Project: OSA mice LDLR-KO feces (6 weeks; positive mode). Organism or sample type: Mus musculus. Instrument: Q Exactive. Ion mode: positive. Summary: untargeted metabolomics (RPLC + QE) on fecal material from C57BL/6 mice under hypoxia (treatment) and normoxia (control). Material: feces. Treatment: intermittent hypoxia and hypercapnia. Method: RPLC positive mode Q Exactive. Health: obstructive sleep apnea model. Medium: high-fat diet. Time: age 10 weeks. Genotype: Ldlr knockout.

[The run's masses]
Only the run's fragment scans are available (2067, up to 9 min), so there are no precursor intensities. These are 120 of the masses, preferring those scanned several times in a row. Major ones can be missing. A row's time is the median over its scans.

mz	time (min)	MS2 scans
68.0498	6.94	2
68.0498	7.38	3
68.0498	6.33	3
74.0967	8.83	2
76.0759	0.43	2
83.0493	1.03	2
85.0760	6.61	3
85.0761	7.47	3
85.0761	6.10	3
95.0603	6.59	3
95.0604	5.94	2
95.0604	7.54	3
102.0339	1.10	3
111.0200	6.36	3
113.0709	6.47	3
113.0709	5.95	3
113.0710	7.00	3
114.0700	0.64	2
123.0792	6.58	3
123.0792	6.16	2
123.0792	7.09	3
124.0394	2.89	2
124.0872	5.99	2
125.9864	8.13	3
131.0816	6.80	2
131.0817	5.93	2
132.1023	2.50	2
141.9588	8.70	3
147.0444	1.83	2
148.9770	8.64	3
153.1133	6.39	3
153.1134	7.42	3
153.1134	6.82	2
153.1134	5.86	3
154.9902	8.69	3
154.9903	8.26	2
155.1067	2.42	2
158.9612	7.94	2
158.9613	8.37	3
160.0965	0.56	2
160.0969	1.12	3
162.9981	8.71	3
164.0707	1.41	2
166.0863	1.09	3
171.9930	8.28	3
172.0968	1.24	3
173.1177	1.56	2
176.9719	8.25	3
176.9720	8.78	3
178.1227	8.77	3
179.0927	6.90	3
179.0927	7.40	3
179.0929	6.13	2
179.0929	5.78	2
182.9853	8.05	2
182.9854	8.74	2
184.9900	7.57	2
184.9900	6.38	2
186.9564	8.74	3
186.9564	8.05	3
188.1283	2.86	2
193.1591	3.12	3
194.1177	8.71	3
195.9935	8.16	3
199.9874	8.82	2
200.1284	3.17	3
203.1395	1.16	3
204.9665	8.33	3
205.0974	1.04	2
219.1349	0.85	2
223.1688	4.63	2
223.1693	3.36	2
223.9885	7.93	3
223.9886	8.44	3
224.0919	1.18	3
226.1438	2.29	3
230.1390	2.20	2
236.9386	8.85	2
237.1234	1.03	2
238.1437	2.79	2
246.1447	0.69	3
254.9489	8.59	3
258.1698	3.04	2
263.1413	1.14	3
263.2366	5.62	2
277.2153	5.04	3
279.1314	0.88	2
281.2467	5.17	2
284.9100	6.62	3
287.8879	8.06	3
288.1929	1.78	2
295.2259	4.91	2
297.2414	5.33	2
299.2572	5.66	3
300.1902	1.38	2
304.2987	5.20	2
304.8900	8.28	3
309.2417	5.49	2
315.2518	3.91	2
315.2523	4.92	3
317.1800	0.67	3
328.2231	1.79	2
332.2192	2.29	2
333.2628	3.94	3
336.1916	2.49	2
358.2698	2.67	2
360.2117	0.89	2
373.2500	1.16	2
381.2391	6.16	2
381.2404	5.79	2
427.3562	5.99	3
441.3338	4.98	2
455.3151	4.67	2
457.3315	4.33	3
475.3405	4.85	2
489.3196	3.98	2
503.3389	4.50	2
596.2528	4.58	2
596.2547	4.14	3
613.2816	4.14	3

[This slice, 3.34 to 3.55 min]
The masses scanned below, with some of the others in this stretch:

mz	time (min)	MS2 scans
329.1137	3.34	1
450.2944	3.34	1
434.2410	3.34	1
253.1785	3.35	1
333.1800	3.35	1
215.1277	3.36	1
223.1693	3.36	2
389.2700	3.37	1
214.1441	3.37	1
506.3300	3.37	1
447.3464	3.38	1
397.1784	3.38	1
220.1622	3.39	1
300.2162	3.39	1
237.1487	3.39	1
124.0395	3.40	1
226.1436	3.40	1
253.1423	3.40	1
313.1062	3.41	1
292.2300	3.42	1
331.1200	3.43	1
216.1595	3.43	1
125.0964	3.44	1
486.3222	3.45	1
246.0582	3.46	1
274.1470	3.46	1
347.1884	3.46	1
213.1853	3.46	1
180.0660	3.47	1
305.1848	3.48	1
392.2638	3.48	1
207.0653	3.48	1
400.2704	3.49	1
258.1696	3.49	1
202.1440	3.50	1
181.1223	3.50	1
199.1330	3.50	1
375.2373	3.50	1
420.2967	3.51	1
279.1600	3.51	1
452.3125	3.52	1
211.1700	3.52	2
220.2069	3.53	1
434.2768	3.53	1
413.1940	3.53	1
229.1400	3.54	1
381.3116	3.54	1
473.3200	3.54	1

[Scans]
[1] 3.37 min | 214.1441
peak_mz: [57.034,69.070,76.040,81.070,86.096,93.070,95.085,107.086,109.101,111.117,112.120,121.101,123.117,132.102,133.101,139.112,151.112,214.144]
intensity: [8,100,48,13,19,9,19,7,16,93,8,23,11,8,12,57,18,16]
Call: Composition C11H20NO3+; not identified further. Estimated probability 1.00. Class: Carboxylic acids and derivatives.
Fragment ions:
57.034 = C3H5O+
69.070 = C5H9+
76.040 = C2H6NO2+
81.070 = C6H9+
86.096 = C5H12N+
93.070 = C7H9+
95.085 = C7H11+
107.086 = C8H11+
109.101 = C8H13+
111.117 = C8H15+
123.117 = C9H15+ (loss of C2H5NO3)
132.102 = C6H14NO2+ (loss of C5H6O)
133.101 = C10H13+
139.112 = C9H15O+ (loss of C2H5NO2)
151.112 = C10H15O+ (loss of CH5NO2)
214.144 = C11H20NO3+ (precursor)

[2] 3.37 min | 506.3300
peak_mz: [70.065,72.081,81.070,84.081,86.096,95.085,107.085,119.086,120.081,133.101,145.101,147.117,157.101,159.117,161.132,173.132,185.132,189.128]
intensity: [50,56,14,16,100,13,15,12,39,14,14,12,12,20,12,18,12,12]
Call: Fragments with one fitting formula: 161.132 C12H17+, 159.117 C12H15+, 157.101 C12H13+, 147.117 C11H15+, 145.101 C11H13+, 133.101 C10H13+, 120.081 C8H10N+, 119.086 C9H11+, 107.085 C8H11+, 95.085 C7H11+, 86.096 C5H12N+, 84.081 C5H10N+, 81.070 C6H9+, 72.081 C4H10N+, 70.065 C4H8N+. Possible markers: 120.081 (phenylalanine immonium), 86.096 (leucine or isoleucine immonium), 84.081 (lysine or pipecolate immonium). Ranked ion formulas (unconfirmed): C25H48NO9+ 0.18. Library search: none.

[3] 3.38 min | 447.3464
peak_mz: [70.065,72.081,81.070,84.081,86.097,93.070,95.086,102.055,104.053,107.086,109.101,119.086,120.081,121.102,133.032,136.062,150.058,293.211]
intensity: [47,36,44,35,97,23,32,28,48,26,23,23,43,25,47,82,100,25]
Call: Fragments with one fitting formula: 120.081 C8H10N+, 119.086 C9H11+, 109.101 C8H13+, 107.086 C8H11+, 102.055 C4H8NO2+, 95.086 C7H11+, 93.070 C7H9+, 86.097 C5H12N+, 84.081 C5H10N+, 81.070 C6H9+, 72.081 C4H10N+, 70.065 C4H8N+. Possible markers: 120.081 (phenylalanine immonium), 86.097 (leucine or isoleucine immonium), 84.081 (lysine or pipecolate immonium). Formula: undetermined. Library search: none.

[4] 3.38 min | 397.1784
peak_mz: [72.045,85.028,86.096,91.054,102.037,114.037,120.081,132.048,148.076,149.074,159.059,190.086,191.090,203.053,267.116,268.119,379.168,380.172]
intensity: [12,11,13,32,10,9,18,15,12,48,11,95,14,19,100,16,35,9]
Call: Ion C19H29N2O5S+, likely [M+H]+ of C19H28N2O5S; structure open. Estimated probability 0.96.
Chance of each structure for C19H28N2O5S [M+H]+:
CC(C)(CO)C(O)C(=O)NCCC(=O)NCCSC(=O)Cc1ccccc1 (in silico) 0.24
none of these 0.76
Fragment ions:
72.045 = C3H6NO+
85.028 = C4H5O2+
86.096 = C5H12N+
91.054 = C7H7+
102.037 = C4H8NS+
114.037 = C5H8NS+
120.081 = C8H10N+
132.048 = C5H10NOS+
148.076 = C9H10NO+
149.074 = C5H13N2OS+
159.059 = C6H11N2OS+
190.086 = C11H12NO2+
203.053 = C12H11OS+
267.116 = C13H19N2O2S+
379.168 = C19H27N2O4S+ (loss of H2O)

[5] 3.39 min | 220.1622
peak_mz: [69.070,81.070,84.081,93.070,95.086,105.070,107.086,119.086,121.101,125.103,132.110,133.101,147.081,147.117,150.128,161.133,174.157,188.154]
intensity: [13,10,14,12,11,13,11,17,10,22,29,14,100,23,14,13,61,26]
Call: Mass differences fit CH2O2 to 174.157. Formula: undetermined. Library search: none.

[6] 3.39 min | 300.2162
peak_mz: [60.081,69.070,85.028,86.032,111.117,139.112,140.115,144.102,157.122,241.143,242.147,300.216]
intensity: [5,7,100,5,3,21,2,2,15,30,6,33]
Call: Lipid: CAR 9:1 (C16H29NO4, [M+H]+).
Fragment ions:
60.081 = C3H10N+
69.070 = C5H9+
85.028 = C4H5O2+
139.112 = C9H15O+
157.122 = C9H17O2+
241.143 = C13H21O4+ (loss of C3H9N)
300.216 = C16H30NO4+ (precursor)

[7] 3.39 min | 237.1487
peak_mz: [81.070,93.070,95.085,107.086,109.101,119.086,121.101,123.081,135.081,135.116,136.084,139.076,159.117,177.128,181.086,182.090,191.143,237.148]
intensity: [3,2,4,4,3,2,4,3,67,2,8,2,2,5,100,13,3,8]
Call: Composition C14H21O3+; not identified further. Estimated probability 1.00.
Fragment ions:
95.085 = C7H11+
107.086 = C8H11+
135.081 = C9H11O+
177.128 = C12H17O+ (loss of C2H4O2)
181.086 = C10H13O3+ (loss of C4H8)
237.148 = C14H21O3+ (precursor)

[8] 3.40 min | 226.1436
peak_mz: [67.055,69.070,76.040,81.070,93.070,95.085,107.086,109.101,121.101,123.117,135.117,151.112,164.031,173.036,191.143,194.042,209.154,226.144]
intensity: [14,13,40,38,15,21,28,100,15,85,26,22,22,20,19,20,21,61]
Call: Composition C12H20NO3+; not identified further. Estimated probability 0.99. Class: Carboxylic acids and derivatives.
Fragment ions:
67.055 = C5H7+
69.070 = C5H9+
76.040 = C2H6NO2+
81.070 = C6H9+
93.070 = C7H9+
95.085 = C7H11+
107.086 = C8H11+
109.101 = C8H13+
123.117 = C9H15+
135.117 = C10H15+ (loss of C2H5NO3)
151.112 = C10H15O+ (loss of C2H5NO2)
226.144 = C12H20NO3+ (precursor)

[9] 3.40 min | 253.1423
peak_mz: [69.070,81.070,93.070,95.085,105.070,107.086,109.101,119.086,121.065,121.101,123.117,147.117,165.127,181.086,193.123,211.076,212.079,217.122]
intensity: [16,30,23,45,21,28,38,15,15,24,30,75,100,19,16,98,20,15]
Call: Ion formula probably C14H21O4+. Another ion of the same compound would help confirm this. Estimated probability 0.54.
Fragment ions:
69.070 = C5H9+
81.070 = C6H9+
93.070 = C7H9+
95.085 = C7H11+
105.070 = C8H9+
107.086 = C8H11+
109.101 = C8H13+
119.086 = C9H11+
121.065 = C8H9O+
123.117 = C9H15+
147.117 = C11H15+
165.127 = C11H17O+ (loss of C3H4O3)
181.086 = C10H13O3+ (loss of C4H8O)
193.123 = C12H17O2+ (loss of C2H4O2)
217.122 = C14H17O2+ (loss of 2 H2O)

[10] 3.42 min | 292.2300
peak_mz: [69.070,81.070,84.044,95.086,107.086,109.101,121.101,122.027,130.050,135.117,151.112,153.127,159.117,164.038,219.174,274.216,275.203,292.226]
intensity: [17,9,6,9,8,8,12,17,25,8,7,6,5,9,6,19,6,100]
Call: Mass differences fit NH3 to 275.203. Fragments with one fitting formula: 84.044 C4H6NO+, 81.070 C6H9+, 69.070 C5H9+. Possible markers: 84.044 (glutamate or glutamine fragment). Formula: undetermined. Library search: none.

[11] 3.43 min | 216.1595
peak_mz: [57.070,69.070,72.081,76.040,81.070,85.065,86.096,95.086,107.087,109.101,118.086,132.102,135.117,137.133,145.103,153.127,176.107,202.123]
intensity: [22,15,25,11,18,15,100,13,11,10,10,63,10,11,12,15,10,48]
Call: Ion C11H22NO3+, likely [M+H]+ of C11H21NO3; structure open. Estimated probability 0.93. Class: Carboxylic acids and derivatives. This scan alone may not settle the call.
Fragment ions:
57.070 = C4H9+
69.070 = C5H9+
72.081 = C4H10N+
76.040 = C2H6NO2+
81.070 = C6H9+
85.065 = C5H9O+
86.096 = C5H12N+
95.086 = C7H11+
107.087 = C8H11+
109.101 = C8H13+
118.086 = C5H12NO2+ (loss of C6H10O)
132.102 = C6H14NO2+ (loss of C5H8O)
135.117 = C10H15+
137.133 = C10H17+ (loss of CH5NO3)
153.127 = C10H17O+ (loss of CH5NO2)

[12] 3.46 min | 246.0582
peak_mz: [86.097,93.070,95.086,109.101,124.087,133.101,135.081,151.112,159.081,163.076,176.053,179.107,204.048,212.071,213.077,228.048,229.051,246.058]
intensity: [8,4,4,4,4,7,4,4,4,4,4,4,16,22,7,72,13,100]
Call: Ion C13H12NO2S+, likely [M+H]+ of C13H11NO2S; structure open. Estimated probability 0.94.
Fragment ions:
93.070 = C7H9+
159.081 = C11H11O+ (loss of C2HNOS)
176.053 = C10H10NS+ (loss of C3H2O2)
204.048 = C11H10NOS+ (loss of C2H2O)
212.071 = C13H10NO2+ (loss of H2S)
228.048 = C13H10NOS+ (loss of H2O)
246.058 = C13H12NO2S+ (precursor)

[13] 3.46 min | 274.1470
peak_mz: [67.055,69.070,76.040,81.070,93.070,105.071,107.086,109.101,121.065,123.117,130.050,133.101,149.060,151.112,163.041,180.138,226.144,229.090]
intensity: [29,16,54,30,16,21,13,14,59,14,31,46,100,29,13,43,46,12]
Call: Ion C13H24NO3S+, likely [M+H]+ of C13H23NO3S; structure open. Estimated probability 0.72.
Chance of each structure for C13H23NO3S [M+H]+:
CSCCCCCCCC=CC(=O)NCC(=O)O (in silico) 0.15
none of these 0.85
Fragment ions:
67.055 = C5H7+
69.070 = C5H9+
76.040 = C2H6NO2+
81.070 = C6H9+
93.070 = C7H9+
105.071 = C8H9+
107.086 = C8H11+
109.101 = C8H13+
121.065 = C8H9O+
123.117 = C9H15+
130.050 = C5H8NO3+
133.101 = C10H13+
149.060 = C9H9O2+
151.112 = C10H15O+
163.041 = C6H11O3S+
180.138 = C11H18NO+ (loss of C2H6O2S)
226.144 = C12H20NO3+ (loss of CH4S)
229.090 = C11H17O3S+ (loss of C2H7N)

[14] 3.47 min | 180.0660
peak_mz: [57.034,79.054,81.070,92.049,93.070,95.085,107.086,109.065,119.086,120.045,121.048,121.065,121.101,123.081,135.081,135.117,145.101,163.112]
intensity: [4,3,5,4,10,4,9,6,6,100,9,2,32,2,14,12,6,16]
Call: Ion C9H10NO3+, likely [M+H]+ of C9H9NO3; structure open. Estimated probability 0.84.
Chance of each structure for C9H9NO3 [M+H]+:
N-Acetylanthranilic acid, CC(=O)Nc1ccccc1C(=O)O 0.34
Methyl N-formylanthranilate, COC(=O)c1ccccc1NC=O 0.05
none of these 0.61
Fragment ions:
57.034 = C3H5O+
81.070 = C6H9+ (loss of C3HNO3)
93.070 = C7H9+ (loss of C2HNO3)
109.065 = C7H9O+ (loss of C2HNO2)
120.045 = C7H6NO+ (loss of C2H4O2)

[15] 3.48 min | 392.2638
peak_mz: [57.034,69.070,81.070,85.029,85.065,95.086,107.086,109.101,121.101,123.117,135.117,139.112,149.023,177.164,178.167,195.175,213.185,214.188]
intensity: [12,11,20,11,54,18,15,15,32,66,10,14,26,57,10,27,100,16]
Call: Ion C19H38NO7+, likely [M+NH4]+ of C19H34O7; structure open. Estimated probability 0.97.
Fragment ions:
57.034 = C3H5O+
69.070 = C5H9+
81.070 = C6H9+
85.029 = C4H5O2+
85.065 = C5H9O+
95.086 = C7H11+
107.086 = C8H11+
109.101 = C8H13+
123.117 = C9H15+
135.117 = C10H15+
139.112 = C9H15O+
149.023 = C8H5O3+
177.164 = C13H21+
195.175 = C13H23O+
213.185 = C13H25O2+

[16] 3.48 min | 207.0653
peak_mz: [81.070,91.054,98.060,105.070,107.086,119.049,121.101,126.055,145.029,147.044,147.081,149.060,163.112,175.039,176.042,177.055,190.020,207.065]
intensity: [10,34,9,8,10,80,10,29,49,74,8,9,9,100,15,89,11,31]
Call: [M+H-H2O]+ of C11H12O5; a weak lead is Sinapic acid, COc1cc(C=CC(=O)O)cc(OC)c1O or something close to it. Estimated probability 0.59.
Chance of each structure:
Sinapic acid, COc1cc(C=CC(=O)O)cc(OC)c1O as [M+H-H2O]+ 0.35
4-methoxy-8h-[1,3]dioxolo[4,5-h]chromene, COc1cc2c(c3c1OCO3)OCC=C2 as [M+H]+ 0.04
none of these 0.61
Fragment ions:
91.054 = C7H7+
105.070 = C8H9+
107.086 = C8H11+ (loss of C3O4)
119.049 = C8H7O+ (loss of C3H4O3)
145.029 = C9H5O2+ (loss of C2H6O2)
147.044 = C9H7O2+ (loss of C2H4O2)
149.060 = C9H9O2+ (loss of C2H2O2)
175.039 = C10H7O3+ (loss of CH4O)
177.055 = C10H9O3+ (loss of CH2O)
207.065 = C11H11O4+ (precursor)

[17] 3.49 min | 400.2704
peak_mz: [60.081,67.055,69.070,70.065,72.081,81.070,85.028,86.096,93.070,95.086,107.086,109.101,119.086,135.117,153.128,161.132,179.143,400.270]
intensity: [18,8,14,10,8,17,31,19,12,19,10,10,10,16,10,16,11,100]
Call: [M+H]+ of CAR 14:2;O2, C21H37NO6 (rule-based lipid annotation).
Fragment ions:
60.081 = C3H10N+
67.055 = C5H7+
69.070 = C5H9+
70.065 = C4H8N+
72.081 = C4H10N+
81.070 = C6H9+
85.028 = C4H5O2+
86.096 = C5H12N+
93.070 = C7H9+
95.086 = C7H11+
107.086 = C8H11+
109.101 = C8H13+
119.086 = C9H11+
135.117 = C10H15+
153.128 = C10H17O+
161.132 = C12H17+
179.143 = C12H19O+
400.270 = C21H38NO6+ (precursor)

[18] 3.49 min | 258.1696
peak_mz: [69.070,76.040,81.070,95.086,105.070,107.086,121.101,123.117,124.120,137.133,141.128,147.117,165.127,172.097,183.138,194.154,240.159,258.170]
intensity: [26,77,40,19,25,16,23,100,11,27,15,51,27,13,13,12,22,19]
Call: Composition C13H24NO4+; not identified further. Estimated probability 0.99. Class: Carboxylic acids and derivatives.
Fragment ions:
69.070 = C5H9+
76.040 = C2H6NO2+
81.070 = C6H9+
95.086 = C7H11+
105.070 = C8H9+
107.086 = C8H11+
123.117 = C9H15+
137.133 = C10H17+
141.128 = C9H17O+
147.117 = C11H15+
165.127 = C11H17O+ (loss of C2H7NO3)
172.097 = C8H14NO3+ (loss of C5H10O)
183.138 = C11H19O2+ (loss of C2H5NO2)
194.154 = C12H20NO+ (loss of CH2O2 + H2O)
240.159 = C13H22NO3+ (loss of H2O)
258.170 = C13H24NO4+ (precursor)

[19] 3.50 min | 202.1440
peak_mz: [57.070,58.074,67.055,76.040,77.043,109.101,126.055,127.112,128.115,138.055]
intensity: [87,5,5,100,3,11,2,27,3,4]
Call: [M+H]+, C10H19NO3, CCCCCCCC(O)=NCC(=O)O, Capryloylglycine [level 2]. Compound class: Organic acids and derivatives / Carboxylic acids and derivatives.
Fragment ions:
57.070 = C4H9+ (piece *CCCC)
67.055 = C5H7+
76.040 = C2H6NO2+
109.101 = C8H13+ (loss of C2H7NO3)
127.112 = C8H15O+ (loss of C2H5NO2)

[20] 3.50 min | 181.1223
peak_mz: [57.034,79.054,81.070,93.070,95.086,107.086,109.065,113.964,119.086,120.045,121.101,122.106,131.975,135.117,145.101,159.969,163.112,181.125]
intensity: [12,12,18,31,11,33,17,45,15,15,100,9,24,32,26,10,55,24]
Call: Composition C11H17O2+; not identified further. Estimated probability 1.00.
Fragment ions:
57.034 = C3H5O+
79.054 = C6H7+
81.070 = C6H9+
93.070 = C7H9+ (loss of C4H8O2)
95.086 = C7H11+ (loss of C4H6O2)
107.086 = C8H11+ (loss of C3H6O2)
109.065 = C7H9O+ (loss of C4H8O)
119.086 = C9H11+ (loss of C2H6O2)
135.117 = C10H15+ (loss of CH2O2)
145.101 = C11H13+ (loss of 2 H2O)
163.112 = C11H15O+ (loss of H2O)

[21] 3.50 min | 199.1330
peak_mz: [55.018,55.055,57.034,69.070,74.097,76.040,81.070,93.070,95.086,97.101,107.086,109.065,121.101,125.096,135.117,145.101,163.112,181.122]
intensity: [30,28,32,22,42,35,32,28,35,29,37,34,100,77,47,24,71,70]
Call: Ion C11H19O3+, likely [M+H]+ of C11H18O3; structure open. Estimated probability 0.75.
Fragment ions:
55.018 = C3H3O+
55.055 = C4H7+
57.034 = C3H5O+
69.070 = C5H9+
81.070 = C6H9+
93.070 = C7H9+
95.086 = C7H11+
97.101 = C7H13+
107.086 = C8H11+ (loss of C3H8O3)
109.065 = C7H9O+ (loss of C4H10O2)
125.096 = C8H13O+ (loss of C3H6O2)
135.117 = C10H15+ (loss of CH2O2 + H2O)
145.101 = C11H13+ (loss of 3 H2O)
163.112 = C11H15O+ (loss of 2 H2O)
181.122 = C11H17O2+ (loss of H2O)

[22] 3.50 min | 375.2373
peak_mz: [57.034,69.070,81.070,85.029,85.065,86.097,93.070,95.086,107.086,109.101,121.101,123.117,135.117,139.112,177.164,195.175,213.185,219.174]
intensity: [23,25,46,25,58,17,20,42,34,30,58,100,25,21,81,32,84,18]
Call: Elutes with scan 15, and the two masses fit one molecule, C19H34O7, as [M+NH4]+ there and [M+H]+ here. Going by this scan only: Mass differences fit C6H10O5 to 213.185, C6H12O6 to 195.175. Fragments with one fitting formula: 135.117 C10H15+, 123.117 C9H15+, 109.101 C8H13+, 107.086 C8H11+, 95.086 C7H11+, 93.070 C7H9+, 86.097 C5H12N+, 85.029 C4H5O2+, 81.070 C6H9+, 69.070 C5H9+, 57.034 C3H5O+. Possible markers: 86.097 (leucine or isoleucine immonium). Formula: undetermined. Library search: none.

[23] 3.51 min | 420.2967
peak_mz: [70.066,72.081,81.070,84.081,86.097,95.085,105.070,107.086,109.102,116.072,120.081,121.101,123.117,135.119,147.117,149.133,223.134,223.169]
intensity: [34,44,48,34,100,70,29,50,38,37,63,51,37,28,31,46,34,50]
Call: Ranked ion formulas (unconfirmed): C21H42NO7+ 0.58. Under C21H42NO7+: assigned product ions: 223.169 C14H23O2+, 223.134 C13H19O3+, 149.133 C11H17+, 147.117 C11H15+, 123.117 C9H15+, 109.102 C8H13+, 107.086 C8H11+, 105.070 C8H9+, 95.085 C7H11+, 81.070 C6H9+. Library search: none.

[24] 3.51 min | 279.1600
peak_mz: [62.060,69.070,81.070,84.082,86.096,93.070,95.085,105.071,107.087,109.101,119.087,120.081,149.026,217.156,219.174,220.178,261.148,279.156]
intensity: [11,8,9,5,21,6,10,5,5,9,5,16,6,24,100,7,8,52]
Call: Fragments with one fitting formula: 120.081 C8H10N+, 109.101 C8H13+, 105.071 C8H9+, 95.085 C7H11+, 93.070 C7H9+, 86.096 C5H12N+, 81.070 C6H9+, 69.070 C5H9+, 62.060 C2H8NO+. Possible markers: 120.081 (phenylalanine immonium), 86.096 (leucine or isoleucine immonium). Formula: undetermined. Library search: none.

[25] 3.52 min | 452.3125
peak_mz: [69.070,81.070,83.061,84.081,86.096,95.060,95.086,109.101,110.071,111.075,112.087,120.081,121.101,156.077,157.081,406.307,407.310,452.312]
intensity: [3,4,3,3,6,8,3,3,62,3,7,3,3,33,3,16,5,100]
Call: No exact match. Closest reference: FA 18:2 amide of histidine ([M+H]+ 418.3064), shifted by +34.0055 (+H2O2). (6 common, 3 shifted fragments) Formula C24H41N3O5, [M+H]+. The link is tentative.
Fragment ions:
81.070 = C6H9+
83.061 = C4H7N2+
95.060 = C5H7N2+
95.086 = C7H11+
110.071 = C5H8N3+
112.087 = C5H10N3+
156.077 = C6H10N3O2+
406.307 = C23H40N3O3+ (loss of CH2O2)
452.312 = C24H42N3O5+ (precursor)

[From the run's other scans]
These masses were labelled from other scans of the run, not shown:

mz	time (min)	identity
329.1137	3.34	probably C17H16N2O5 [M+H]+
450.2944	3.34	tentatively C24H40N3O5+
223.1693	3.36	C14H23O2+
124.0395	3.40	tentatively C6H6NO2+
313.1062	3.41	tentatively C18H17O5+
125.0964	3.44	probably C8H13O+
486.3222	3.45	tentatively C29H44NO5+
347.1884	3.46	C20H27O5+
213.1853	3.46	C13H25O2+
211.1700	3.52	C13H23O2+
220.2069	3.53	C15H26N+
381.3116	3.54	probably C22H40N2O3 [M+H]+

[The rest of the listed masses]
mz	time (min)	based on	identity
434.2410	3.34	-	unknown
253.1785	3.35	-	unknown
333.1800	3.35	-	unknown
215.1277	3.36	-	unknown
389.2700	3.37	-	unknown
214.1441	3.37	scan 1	C11H20NO3+
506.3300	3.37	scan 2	unknown
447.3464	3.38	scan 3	unknown
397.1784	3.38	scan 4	probably C19H28N2O5S [M+H]+
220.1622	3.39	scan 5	unknown
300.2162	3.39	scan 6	CAR 9:1, C16H29NO4 [M+H]+
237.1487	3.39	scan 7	C14H21O3+
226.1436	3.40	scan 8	C12H20NO3+
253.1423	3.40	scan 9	tentatively C14H21O4+
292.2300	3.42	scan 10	unknown
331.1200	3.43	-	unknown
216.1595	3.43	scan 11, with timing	probably [M+NH4]+ of the molecule that gives 199.1330 (C11H18O3)
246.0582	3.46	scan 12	probably C13H11NO2S [M+H]+
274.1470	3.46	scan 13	probably C13H23NO3S [M+H]+
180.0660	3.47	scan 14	probably C9H9NO3 [M+H]+
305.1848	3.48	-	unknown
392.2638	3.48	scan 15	probably C19H34O7 [M+NH4]+
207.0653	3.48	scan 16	tentatively Sinapic acid or an isomer, C11H12O5 [M+H-H2O]+
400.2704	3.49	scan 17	CAR 14:2;O2, C21H37NO6 [M+H]+
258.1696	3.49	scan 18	C13H24NO4+
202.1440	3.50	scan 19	putatively Capryloylglycine, C10H19NO3 [M+H]+
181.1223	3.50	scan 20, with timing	probably [M+H-H2O]+ of the molecule that gives 199.1330 (C11H18O3)
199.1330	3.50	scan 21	probably C11H18O3 [M+H]+
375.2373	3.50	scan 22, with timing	probably [M+H]+ of the molecule that gives 392.2638 (C19H34O7)
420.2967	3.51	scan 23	unknown
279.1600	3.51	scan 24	unknown
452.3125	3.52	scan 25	probably C24H41N3O5 [M+H]+
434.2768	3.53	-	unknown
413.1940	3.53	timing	probably [M+K]+ of the molecule that gives 392.2638 (C19H34O7)
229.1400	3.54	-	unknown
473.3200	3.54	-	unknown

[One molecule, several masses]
- At 3.48 min, 3 masses probably come from one molecule, C19H34O7: 392.2638 [M+NH4]+, 375.2373 [M+H]+ and 413.1940 [M+K]+.
- At 3.50 min, 3 masses probably come from one molecule, C11H18O3: 199.1330 [M+H]+, 216.1595 [M+NH4]+ and 181.1223 [M+H-H2O]+.